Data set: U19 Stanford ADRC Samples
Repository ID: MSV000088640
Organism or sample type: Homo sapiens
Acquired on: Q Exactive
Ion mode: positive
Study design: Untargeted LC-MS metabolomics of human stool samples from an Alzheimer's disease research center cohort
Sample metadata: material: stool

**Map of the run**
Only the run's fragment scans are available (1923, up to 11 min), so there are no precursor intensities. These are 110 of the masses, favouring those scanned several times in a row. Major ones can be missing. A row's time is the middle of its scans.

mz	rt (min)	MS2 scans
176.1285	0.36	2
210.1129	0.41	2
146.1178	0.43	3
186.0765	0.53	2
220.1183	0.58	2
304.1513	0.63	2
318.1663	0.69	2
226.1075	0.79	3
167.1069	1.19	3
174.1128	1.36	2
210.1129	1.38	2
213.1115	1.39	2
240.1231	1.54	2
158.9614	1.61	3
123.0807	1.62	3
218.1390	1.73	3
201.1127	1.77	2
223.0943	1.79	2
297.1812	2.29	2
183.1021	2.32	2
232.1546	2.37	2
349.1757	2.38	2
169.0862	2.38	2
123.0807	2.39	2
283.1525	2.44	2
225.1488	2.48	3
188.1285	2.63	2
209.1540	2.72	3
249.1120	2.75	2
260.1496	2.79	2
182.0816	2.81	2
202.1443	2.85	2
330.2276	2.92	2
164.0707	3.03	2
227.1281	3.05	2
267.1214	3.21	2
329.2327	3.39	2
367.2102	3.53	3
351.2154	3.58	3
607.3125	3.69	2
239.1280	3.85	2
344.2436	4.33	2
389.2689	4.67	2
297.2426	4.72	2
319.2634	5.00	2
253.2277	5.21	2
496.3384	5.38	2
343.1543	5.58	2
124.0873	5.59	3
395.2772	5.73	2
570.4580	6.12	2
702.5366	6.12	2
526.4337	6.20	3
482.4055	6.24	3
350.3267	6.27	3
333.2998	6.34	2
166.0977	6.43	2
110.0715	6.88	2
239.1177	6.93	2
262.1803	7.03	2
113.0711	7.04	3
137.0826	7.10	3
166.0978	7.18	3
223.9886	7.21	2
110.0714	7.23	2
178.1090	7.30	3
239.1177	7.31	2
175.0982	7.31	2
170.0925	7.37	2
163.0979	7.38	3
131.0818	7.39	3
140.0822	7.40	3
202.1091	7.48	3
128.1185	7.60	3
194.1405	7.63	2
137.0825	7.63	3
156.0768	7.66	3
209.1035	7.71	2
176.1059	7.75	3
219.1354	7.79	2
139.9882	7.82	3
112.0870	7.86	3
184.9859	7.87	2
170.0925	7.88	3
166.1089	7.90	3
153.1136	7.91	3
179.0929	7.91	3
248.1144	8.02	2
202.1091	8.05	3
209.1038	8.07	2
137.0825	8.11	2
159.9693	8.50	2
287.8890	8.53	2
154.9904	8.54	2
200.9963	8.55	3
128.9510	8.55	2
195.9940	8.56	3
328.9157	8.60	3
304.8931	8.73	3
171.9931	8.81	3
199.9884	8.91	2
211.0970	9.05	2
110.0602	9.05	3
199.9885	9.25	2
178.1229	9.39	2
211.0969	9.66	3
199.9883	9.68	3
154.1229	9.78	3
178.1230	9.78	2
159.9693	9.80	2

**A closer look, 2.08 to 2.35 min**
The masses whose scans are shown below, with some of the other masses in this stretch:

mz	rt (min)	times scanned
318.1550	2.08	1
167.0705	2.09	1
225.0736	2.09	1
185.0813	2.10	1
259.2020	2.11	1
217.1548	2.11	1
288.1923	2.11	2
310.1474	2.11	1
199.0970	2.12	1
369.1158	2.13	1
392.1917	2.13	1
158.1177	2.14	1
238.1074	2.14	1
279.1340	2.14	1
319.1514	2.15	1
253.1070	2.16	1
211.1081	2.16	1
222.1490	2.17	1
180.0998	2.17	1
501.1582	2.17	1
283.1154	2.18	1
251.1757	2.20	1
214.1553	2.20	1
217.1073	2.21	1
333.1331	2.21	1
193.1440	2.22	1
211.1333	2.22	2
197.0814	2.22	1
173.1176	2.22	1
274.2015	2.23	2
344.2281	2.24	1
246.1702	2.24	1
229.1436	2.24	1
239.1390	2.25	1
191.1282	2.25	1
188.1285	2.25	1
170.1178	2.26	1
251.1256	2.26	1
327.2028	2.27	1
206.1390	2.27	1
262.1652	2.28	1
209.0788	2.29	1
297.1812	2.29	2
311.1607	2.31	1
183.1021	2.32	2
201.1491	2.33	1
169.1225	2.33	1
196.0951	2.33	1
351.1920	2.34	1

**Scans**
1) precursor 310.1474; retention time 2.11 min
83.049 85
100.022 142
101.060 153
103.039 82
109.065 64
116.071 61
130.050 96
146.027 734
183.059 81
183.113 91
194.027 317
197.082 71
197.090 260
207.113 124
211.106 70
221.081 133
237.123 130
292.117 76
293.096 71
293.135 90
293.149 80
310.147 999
Fragments with one fitting formula: 130.050 C5H8NO3+, 116.071 C5H10NO2+, 109.065 C7H9O+, 103.039 C4H7O3+, 101.060 C5H9O2+, 83.049 C5H7O+.

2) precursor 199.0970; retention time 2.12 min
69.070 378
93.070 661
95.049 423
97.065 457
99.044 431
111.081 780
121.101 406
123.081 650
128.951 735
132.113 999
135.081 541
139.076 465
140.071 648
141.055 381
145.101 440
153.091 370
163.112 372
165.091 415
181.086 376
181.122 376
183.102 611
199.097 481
The ion is C10H15O4+.
Peak formulas, by exact mass: 69.070: C5H9+ | 93.070: C7H9+ | 95.049: C6H7O+ | 97.065: C6H9O+ | 99.044: C5H7O2+ | 111.081: C7H11O+ loss of C3H4O3 | 121.101: C9H13+ loss of CH2O4 | 123.081: C8H11O+ loss of C2H4O3 | 135.081: C9H11O+ loss of CH2O2 + H2O | 139.076: C8H11O2+ loss of C2H4O2 | 141.055: C7H9O3+ loss of C3H6O | 153.091: C9H13O2+ loss of CH2O2 | 181.086: C10H13O3+ loss of H2O | 199.097: precursor
Ranked candidates for C10H14O4 [M+H]+: 1-(2-methyl-5-oxooxolan-2-yl)pentane-1,4-dione, CC(=O)CCC(=O)C1(C)CCC(=O)O1: 13% | something else: 87%

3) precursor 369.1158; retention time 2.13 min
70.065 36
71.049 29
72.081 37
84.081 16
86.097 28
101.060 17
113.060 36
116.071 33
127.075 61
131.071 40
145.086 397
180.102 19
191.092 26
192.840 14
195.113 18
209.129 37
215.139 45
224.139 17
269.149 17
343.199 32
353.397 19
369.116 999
Fragments with one fitting formula: 145.086 C7H13O3+, 131.071 C6H11O3+, 127.075 C7H11O2+, 116.071 C5H10NO2+, 113.060 C6H9O2+, 86.097 C5H12N+, 72.081 C4H10N+, 71.049 C4H7O+, 70.065 C4H8N+.

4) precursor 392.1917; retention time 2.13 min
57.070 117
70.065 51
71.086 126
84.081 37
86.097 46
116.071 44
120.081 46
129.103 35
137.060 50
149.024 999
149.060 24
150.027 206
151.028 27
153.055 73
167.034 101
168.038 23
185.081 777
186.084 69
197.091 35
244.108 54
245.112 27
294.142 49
Best ion formula, uncertain: C17H30NO9+.
Peak formulas, by exact mass: 57.070: C4H9+ | 71.086: C5H11+ | 137.060: C8H9O2+ | 149.024: C8H5O3+ | 153.055: C8H9O3+ | 167.034: C8H7O4+ | 185.081: C9H13O4+

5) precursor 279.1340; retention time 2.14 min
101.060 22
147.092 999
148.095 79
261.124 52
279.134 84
Likely alpha-ribazole, Cc1cc2ncn(C3OC(CO)C(O)C3O)c2cc1C (C14H18N2O4, [M+H]+). Likely class: Nucleoside and nucleotide analogues.
Peak formulas, by exact mass: 147.092: C9H11N2+ (piece *n1cnc2cc(C)c(C)cc21) | 261.124: C14H17N2O3+ loss of H2O | 279.134: precursor
Ranked candidates for C14H18N2O4 [M+H]+: alpha-ribazole, Cc1cc2ncn(C3OC(CO)C(O)C3O)c2cc1C: 79% | something else: 21%

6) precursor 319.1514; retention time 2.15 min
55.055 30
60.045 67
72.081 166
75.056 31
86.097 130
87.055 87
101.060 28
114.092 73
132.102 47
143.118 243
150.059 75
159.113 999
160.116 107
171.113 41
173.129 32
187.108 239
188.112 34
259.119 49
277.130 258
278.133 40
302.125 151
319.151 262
Best ion formula, uncertain: C14H19N6O3+. This scan alone may not settle the call.
Peak formulas, by exact mass: 60.045: C2H6NO+ | 72.081: C4H10N+ | 86.097: C5H12N+ | 87.055: C3H7N2O+ | 114.092: C6H12NO+ | 132.102: C6H14NO2+ | 143.118: C7H15N2O+ | 159.113: C7H15N2O2+ | 171.113: C8H15N2O2+ | 187.108: C8H15N2O3+ | 259.119: C13H15N4O2+ loss of CH4N2O | 277.130: C13H17N4O3+ loss of CH2N2 | 302.125: C14H16N5O3+ loss of NH3 | 319.151: precursor

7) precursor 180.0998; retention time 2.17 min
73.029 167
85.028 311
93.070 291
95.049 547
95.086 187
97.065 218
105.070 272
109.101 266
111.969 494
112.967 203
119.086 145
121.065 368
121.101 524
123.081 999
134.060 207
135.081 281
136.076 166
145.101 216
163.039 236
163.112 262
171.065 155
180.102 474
The ion is C8H15NNaO2+. Another ion of the same compound would help confirm this.

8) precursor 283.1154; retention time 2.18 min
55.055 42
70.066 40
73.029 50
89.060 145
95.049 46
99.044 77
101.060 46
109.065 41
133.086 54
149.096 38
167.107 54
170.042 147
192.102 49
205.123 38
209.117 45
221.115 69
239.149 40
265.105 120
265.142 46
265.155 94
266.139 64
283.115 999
Neutral losses: H2O to 265.105. Fragments with one fitting formula: 133.086 C6H13O3+, 109.065 C7H9O+, 101.060 C5H9O2+, 99.044 C5H7O2+, 95.049 C6H7O+, 89.060 C4H9O2+, 73.029 C3H5O2+, 70.066 C4H8N+, 55.055 C4H7+. Commonly read as 133.086 (polyethylene glycol unit), 89.060 (polyethylene glycol unit), 70.066 (proline immonium), though other structures fit.

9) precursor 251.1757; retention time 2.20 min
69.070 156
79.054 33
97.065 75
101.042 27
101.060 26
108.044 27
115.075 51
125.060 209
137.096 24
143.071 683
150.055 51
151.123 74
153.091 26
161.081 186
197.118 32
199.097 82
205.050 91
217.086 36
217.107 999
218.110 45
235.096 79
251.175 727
Best ion formula, uncertain: C14H23N2O2+. This scan alone may not settle the call. Much of the strong signal is not assigned to this ion.

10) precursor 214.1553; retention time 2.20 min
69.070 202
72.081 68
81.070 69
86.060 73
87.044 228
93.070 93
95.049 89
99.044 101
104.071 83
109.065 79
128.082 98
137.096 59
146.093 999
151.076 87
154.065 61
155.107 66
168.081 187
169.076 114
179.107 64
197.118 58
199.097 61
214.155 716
C10H20N3O2+; most likely C10H19N3O2 as [M+H]+. No structure assigned.
Peak formulas, by exact mass: 69.070: C5H9+ | 72.081: C4H10N+ | 81.070: C6H9+ | 86.060: C4H8NO+ | 87.044: C4H7O2+ | 93.070: C7H9+ | 95.049: C6H7O+ | 99.044: C5H7O2+ | 104.071: C4H10NO2+ | 109.065: C7H9O+ | 128.082: C5H10N3O+ loss of C5H10O | 137.096: C9H13O+ loss of CH7N3O | 146.093: C5H12N3O2+ loss of C5H8 | 155.107: C9H15O2+ loss of CH5N3 | 214.155: precursor
Ranked candidates for C10H19N3O2 [M+H]+: N-(3-carboxypropyl)-N-(3-methyl-2-butenyl) guanidine, CC(C)=CCN(CCCC(=O)O)C(=N)N: 12% | CC(C)=CCNC(N)=NCCCC(=O)O: 6% | CC(C)=CCOC(=O)CCCN=C(N)N (in silico): 4% | something else: 78%

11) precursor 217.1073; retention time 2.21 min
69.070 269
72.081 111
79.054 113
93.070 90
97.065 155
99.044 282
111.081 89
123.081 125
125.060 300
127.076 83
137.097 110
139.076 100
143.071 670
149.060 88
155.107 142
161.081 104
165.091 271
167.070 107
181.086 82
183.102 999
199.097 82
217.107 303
The ion is C10H17O5+.
Peak formulas, by exact mass: 69.070: C5H9+ | 79.054: C6H7+ | 93.070: C7H9+ | 97.065: C6H9O+ | 99.044: C5H7O2+ | 111.081: C7H11O+ | 123.081: C8H11O+ loss of C2H6O4 | 125.060: C7H9O2+ loss of C3H8O3 | 127.076: C7H11O2+ loss of C3H6O3 | 137.097: C9H13O+ loss of CH4O4 | 139.076: C8H11O2+ loss of C2H6O3 | 143.071: C7H11O3+ loss of C3H6O2 | 149.060: C9H9O2+ | 155.107: C9H15O2+ loss of CH2O3 | 161.081: C7H13O4+ loss of C3H4O | 167.070: C9H11O3+ | 181.086: C10H13O3+ loss of 2 H2O | 199.097: C10H15O4+ loss of H2O | 217.107: precursor

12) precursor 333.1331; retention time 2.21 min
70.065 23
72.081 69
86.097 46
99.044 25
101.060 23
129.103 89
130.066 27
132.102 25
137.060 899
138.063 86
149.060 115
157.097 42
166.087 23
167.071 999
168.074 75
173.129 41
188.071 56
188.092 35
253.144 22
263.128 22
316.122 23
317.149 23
Best ion formula, uncertain: C18H21O6+. This scan alone may not settle the call.
Peak formulas, by exact mass: 137.060: C8H9O2+ | 149.060: C9H9O2+ | 167.071: C9H11O3+

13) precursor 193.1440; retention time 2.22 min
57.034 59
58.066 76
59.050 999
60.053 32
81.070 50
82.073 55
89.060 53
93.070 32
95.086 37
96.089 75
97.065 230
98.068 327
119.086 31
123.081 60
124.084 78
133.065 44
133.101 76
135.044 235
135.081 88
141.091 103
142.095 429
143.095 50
C9H21O4+; most likely C9H20O4 as [M+H]+. No structure assigned. Likely class: Organooxygen compounds.
Peak formulas, by exact mass: 57.034: C3H5O+ | 59.050: C3H7O+ | 81.070: C6H9+ | 89.060: C4H9O2+ | 97.065: C6H9O+ | 123.081: C8H11O+ | 141.091: C8H13O2+

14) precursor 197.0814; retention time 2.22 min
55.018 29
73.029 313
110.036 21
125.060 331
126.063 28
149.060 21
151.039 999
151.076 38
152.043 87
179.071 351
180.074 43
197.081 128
[M+H]+ of C10H12O4; best candidate, uncertain: beta-Hydroxypropiovanillone, COc1cc(C(=O)CCO)ccc1O. Likely class: Organooxygen compounds.
Peak formulas, by exact mass: 73.029: C3H5O2+ | 125.060: C7H9O2+ loss of C3H4O2 | 151.039: C8H7O3+ loss of C2H6O | 179.071: C10H11O3+ loss of H2O | 197.081: precursor
Ranked candidates for C10H12O4 [M+H]+: beta-Hydroxypropiovanillone, COc1cc(C(=O)CCO)ccc1O: 57% | 3-hydroxy-1-(3-hydroxy-4-methoxyphenyl)propan-1-one, COc1ccc(C(=O)CCO)cc1O: 3% | something else: 40%

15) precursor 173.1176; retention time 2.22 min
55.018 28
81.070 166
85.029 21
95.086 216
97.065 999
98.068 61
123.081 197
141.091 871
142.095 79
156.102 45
C9H17O3+; most likely C9H16O3 as [M+H]+. No structure assigned.
Peak formulas, by exact mass: 81.070: C6H9+ loss of C3H8O3 | 95.086: C7H11+ loss of C2H6O3 | 97.065: C6H9O+ loss of C3H8O2 | 123.081: C8H11O+ | 141.091: C8H13O2+ loss of CH4O
Ranked candidates for C9H16O3 [M+H]+: methyl 3-(oxan-3-yl)propanoate, COC(=O)CCC1CCCOC1: 11% | something else: 89%

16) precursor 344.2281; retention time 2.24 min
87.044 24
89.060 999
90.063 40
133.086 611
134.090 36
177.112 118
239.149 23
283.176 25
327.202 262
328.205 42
Best structure, with high confidence: heptaethylene glycol, OCCOCCOCCOCCOCCOCCOCCO (C14H30O8, [M+NH4]+). Likely class: Organooxygen compounds.
Peak formulas, by exact mass: 89.060: C4H9O2+ (piece *CCOCCO) | 133.086: C6H13O3+ (piece *CCOCCOCCO) | 177.112: C8H17O4+ (piece *CCOCCOCCOCCO) | 327.202: C14H31O8+ loss of NH3
Ranked candidates for C14H30O8 [M+NH4]+: heptaethylene glycol, OCCOCCOCCOCCOCCOCCOCCO: 96% | something else: 4%

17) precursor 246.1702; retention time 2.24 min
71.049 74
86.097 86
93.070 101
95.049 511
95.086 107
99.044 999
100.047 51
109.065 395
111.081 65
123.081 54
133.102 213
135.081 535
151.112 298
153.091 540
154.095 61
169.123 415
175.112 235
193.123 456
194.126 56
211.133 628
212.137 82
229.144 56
The ion is C12H24NO4+.
Peak formulas, by exact mass: 71.049: C4H7O+ | 93.070: C7H9+ | 95.049: C6H7O+ | 95.086: C7H11+ | 99.044: C5H7O2+ | 109.065: C7H9O+ | 111.081: C7H11O+ | 123.081: C8H11O+ | 133.102: C10H13+ | 135.081: C9H11O+ | 151.112: C10H15O+ | 153.091: C9H13O2+ | 169.123: C10H17O2+ loss of C2H7NO2 | 175.112: C12H15O+ | 193.123: C12H17O2+ loss of 2 H2O + NH3 | 211.133: C12H19O3+ loss of H2O + NH3 | 229.144: C12H21O4+ loss of NH3

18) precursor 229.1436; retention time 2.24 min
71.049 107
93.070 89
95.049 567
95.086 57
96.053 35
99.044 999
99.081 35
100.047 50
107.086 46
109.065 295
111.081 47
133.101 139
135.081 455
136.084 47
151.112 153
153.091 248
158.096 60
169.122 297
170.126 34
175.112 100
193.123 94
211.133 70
C12H21O4+; most likely C12H20O4 as [M+H]+. No structure assigned.
Peak formulas, by exact mass: 71.049: C4H7O+ | 93.070: C7H9+ | 95.049: C6H7O+ | 95.086: C7H11+ | 99.044: C5H7O2+ | 107.086: C8H11+ | 109.065: C7H9O+ | 111.081: C7H11O+ | 133.101: C10H13+ | 135.081: C9H11O+ | 151.112: C10H15O+ loss of C2H6O3 | 153.091: C9H13O2+ loss of C3H8O2 | 169.122: C10H17O2+ loss of C2H4O2 | 175.112: C12H15O+ loss of 3 H2O | 193.123: C12H17O2+ loss of 2 H2O | 211.133: C12H19O3+ loss of H2O
Ranked candidates for C12H20O4 [M+H]+: 11-hydroxydodecane-2,5,8-trione, CC(=O)CCC(=O)CCC(=O)CCC(C)O: 10% | something else: 90%

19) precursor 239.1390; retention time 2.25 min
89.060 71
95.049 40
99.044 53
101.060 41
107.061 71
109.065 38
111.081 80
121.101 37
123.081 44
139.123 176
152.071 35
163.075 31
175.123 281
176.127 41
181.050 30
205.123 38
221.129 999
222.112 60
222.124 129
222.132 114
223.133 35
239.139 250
C12H19N2O3+; most likely C12H18N2O3 as [M+H]+. No structure assigned.
Peak formulas, by exact mass: 99.044: C5H7O2+ | 101.060: C5H9O2+ | 107.061: C6H7N2+ | 111.081: C7H11O+ | 123.081: C8H11O+ | 139.123: C8H15N2+ | 175.123: C11H15N2+ loss of CH2O2 + H2O | 221.129: C12H17N2O2+ loss of H2O | 222.112: C12H16NO3+ loss of NH3 | 239.139: precursor

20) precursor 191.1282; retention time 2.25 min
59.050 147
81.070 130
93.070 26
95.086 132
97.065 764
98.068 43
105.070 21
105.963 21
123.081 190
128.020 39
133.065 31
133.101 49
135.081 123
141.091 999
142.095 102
C9H19O4+; most likely C9H18O4 as [M+H]+. No structure assigned.
Peak formulas, by exact mass: 59.050: C3H7O+ | 81.070: C6H9+ | 95.086: C7H11+ | 97.065: C6H9O+ | 123.081: C8H11O+ | 141.091: C8H13O2+
Ranked candidates for C9H18O4 [M+H]+: 2-(methoxymethyl)-4,6-dimethyloxane-3,5-diol, COCC1OC(C)C(O)C(C)C1O: 4% | methyl (6S)-6,8-dihydroxyoctanoate, COC(=O)CCCCC(O)CCO: 4% | 2-(methoxymethyl)-5,6-dimethyloxane-3,4-diol, COCC1OC(C)C(C)C(O)C1O: 4% | something else: 88%

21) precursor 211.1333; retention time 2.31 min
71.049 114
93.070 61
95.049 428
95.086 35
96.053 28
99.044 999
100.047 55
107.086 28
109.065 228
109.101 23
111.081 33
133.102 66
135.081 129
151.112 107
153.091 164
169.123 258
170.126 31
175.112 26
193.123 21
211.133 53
Appears at about the same time as scan 18, and the two masses fit one molecule, C12H20O4, as [M+H]+ there and [M+H-H2O]+ here. That would make the ion C12H19O3+.
Peak formulas, by exact mass: 71.049: C4H7O+ | 93.070: C7H9+ | 95.049: C6H7O+ | 99.044: C5H7O2+ | 109.065: C7H9O+ | 133.102: C10H13+ loss of C2H6O3 | 135.081: C9H11O+ loss of C3H8O2 | 151.112: C10H15O+ loss of C2H4O2 | 153.091: C9H13O2+ loss of C3H6O | 169.123: C10H17O2+ loss of C2H2O | 211.133: precursor

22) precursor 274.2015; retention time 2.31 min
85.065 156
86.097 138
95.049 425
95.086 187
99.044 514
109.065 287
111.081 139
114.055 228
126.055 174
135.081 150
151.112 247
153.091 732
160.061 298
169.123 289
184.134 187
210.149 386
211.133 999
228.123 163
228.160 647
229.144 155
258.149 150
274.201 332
Best ion formula, uncertain: C14H28NO4+.
Peak formulas, by exact mass: 85.065: C5H9O+ | 86.097: C5H12N+ | 95.049: C6H7O+ | 95.086: C7H11+ | 99.044: C5H7O2+ | 109.065: C7H9O+ | 111.081: C7H11O+ | 114.055: C5H8NO2+ | 126.055: C6H8NO2+ | 135.081: C9H11O+ | 160.061: C6H10NO4+ | 169.123: C10H17O2+ | 184.134: C10H18NO2+ loss of C4H10O2 | 210.149: C12H20NO2+ | 211.133: C12H19O3+ | 228.160: C12H22NO3+ loss of C2H6O | 229.144: C12H21O4+ loss of C2H7N | 274.201: precursor

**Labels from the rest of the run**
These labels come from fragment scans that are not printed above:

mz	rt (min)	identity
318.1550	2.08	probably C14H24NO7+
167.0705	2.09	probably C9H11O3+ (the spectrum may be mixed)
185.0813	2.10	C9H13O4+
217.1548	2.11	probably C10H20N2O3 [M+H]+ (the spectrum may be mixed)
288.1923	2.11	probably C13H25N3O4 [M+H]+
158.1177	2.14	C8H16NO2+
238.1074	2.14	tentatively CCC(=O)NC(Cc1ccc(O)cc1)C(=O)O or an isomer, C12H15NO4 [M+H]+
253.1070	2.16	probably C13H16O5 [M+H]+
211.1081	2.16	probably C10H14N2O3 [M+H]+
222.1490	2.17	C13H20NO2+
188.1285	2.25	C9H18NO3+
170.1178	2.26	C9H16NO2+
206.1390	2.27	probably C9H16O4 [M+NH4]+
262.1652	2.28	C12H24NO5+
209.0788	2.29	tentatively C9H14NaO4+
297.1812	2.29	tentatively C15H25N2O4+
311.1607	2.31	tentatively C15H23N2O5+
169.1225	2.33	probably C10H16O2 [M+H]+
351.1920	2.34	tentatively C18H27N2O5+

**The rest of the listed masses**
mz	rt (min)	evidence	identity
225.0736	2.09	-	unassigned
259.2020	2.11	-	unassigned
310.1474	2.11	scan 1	unassigned
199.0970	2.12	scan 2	C10H15O4+
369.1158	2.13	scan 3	unassigned
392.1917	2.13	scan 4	tentatively C17H30NO9+
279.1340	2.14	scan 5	likely alpha-ribazole, C14H18N2O4 [M+H]+
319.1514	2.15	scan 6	tentatively C14H19N6O3+
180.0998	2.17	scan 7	probably C8H15NNaO2+
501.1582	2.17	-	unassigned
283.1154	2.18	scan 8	unassigned
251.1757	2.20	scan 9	tentatively C14H23N2O2+ (the spectrum may be mixed)
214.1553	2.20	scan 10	probably C10H19N3O2 [M+H]+
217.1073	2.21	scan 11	C10H17O5+
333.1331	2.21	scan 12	tentatively C18H21O6+
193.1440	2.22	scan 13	probably C9H20O4 [M+H]+
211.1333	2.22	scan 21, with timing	probably [M+H-H2O]+ of the molecule that gives 229.1436 (C12H20O4)
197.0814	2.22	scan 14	tentatively beta-Hydroxypropiovanillone, C10H12O4 [M+H]+
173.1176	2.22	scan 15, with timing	probably [M+H-H2O]+ of the molecule that gives 191.1282 (C9H18O4)
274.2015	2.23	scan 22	tentatively C14H28NO4+
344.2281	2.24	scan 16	heptaethylene glycol, C14H30O8 [M+NH4]+, usually a lab contaminant
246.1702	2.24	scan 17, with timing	probably [M+NH4]+ of the molecule that gives 229.1436 (C12H20O4)
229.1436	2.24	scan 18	probably C12H20O4 [M+H]+
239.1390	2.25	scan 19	probably C12H18N2O3 [M+H]+
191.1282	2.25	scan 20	probably C9H18O4 [M+H]+
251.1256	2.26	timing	probably [M+Na]+ of the molecule that gives 229.1436 (C12H20O4)
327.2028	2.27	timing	probably [M+H]+ of the molecule that gives 344.2281 (heptaethylene glycol), usually a lab contaminant
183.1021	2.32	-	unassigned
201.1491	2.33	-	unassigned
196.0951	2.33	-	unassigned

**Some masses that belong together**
- At 2.24 min, 2 masses probably come from one molecule, heptaethylene glycol (C14H30O8), usually a lab contaminant: 344.2281 [M+NH4]+ and 327.2028 [M+H]+.
- At 2.24 min, 4 masses probably come from one molecule, C12H20O4: 229.1436 [M+H]+, 251.1256 [M+Na]+, 246.1702 [M+NH4]+ and 211.1333 [M+H-H2O]+.
- At 2.25 min, 2 masses probably come from one molecule, C9H18O4: 191.1282 [M+H]+ and 173.1176 [M+H-H2O]+.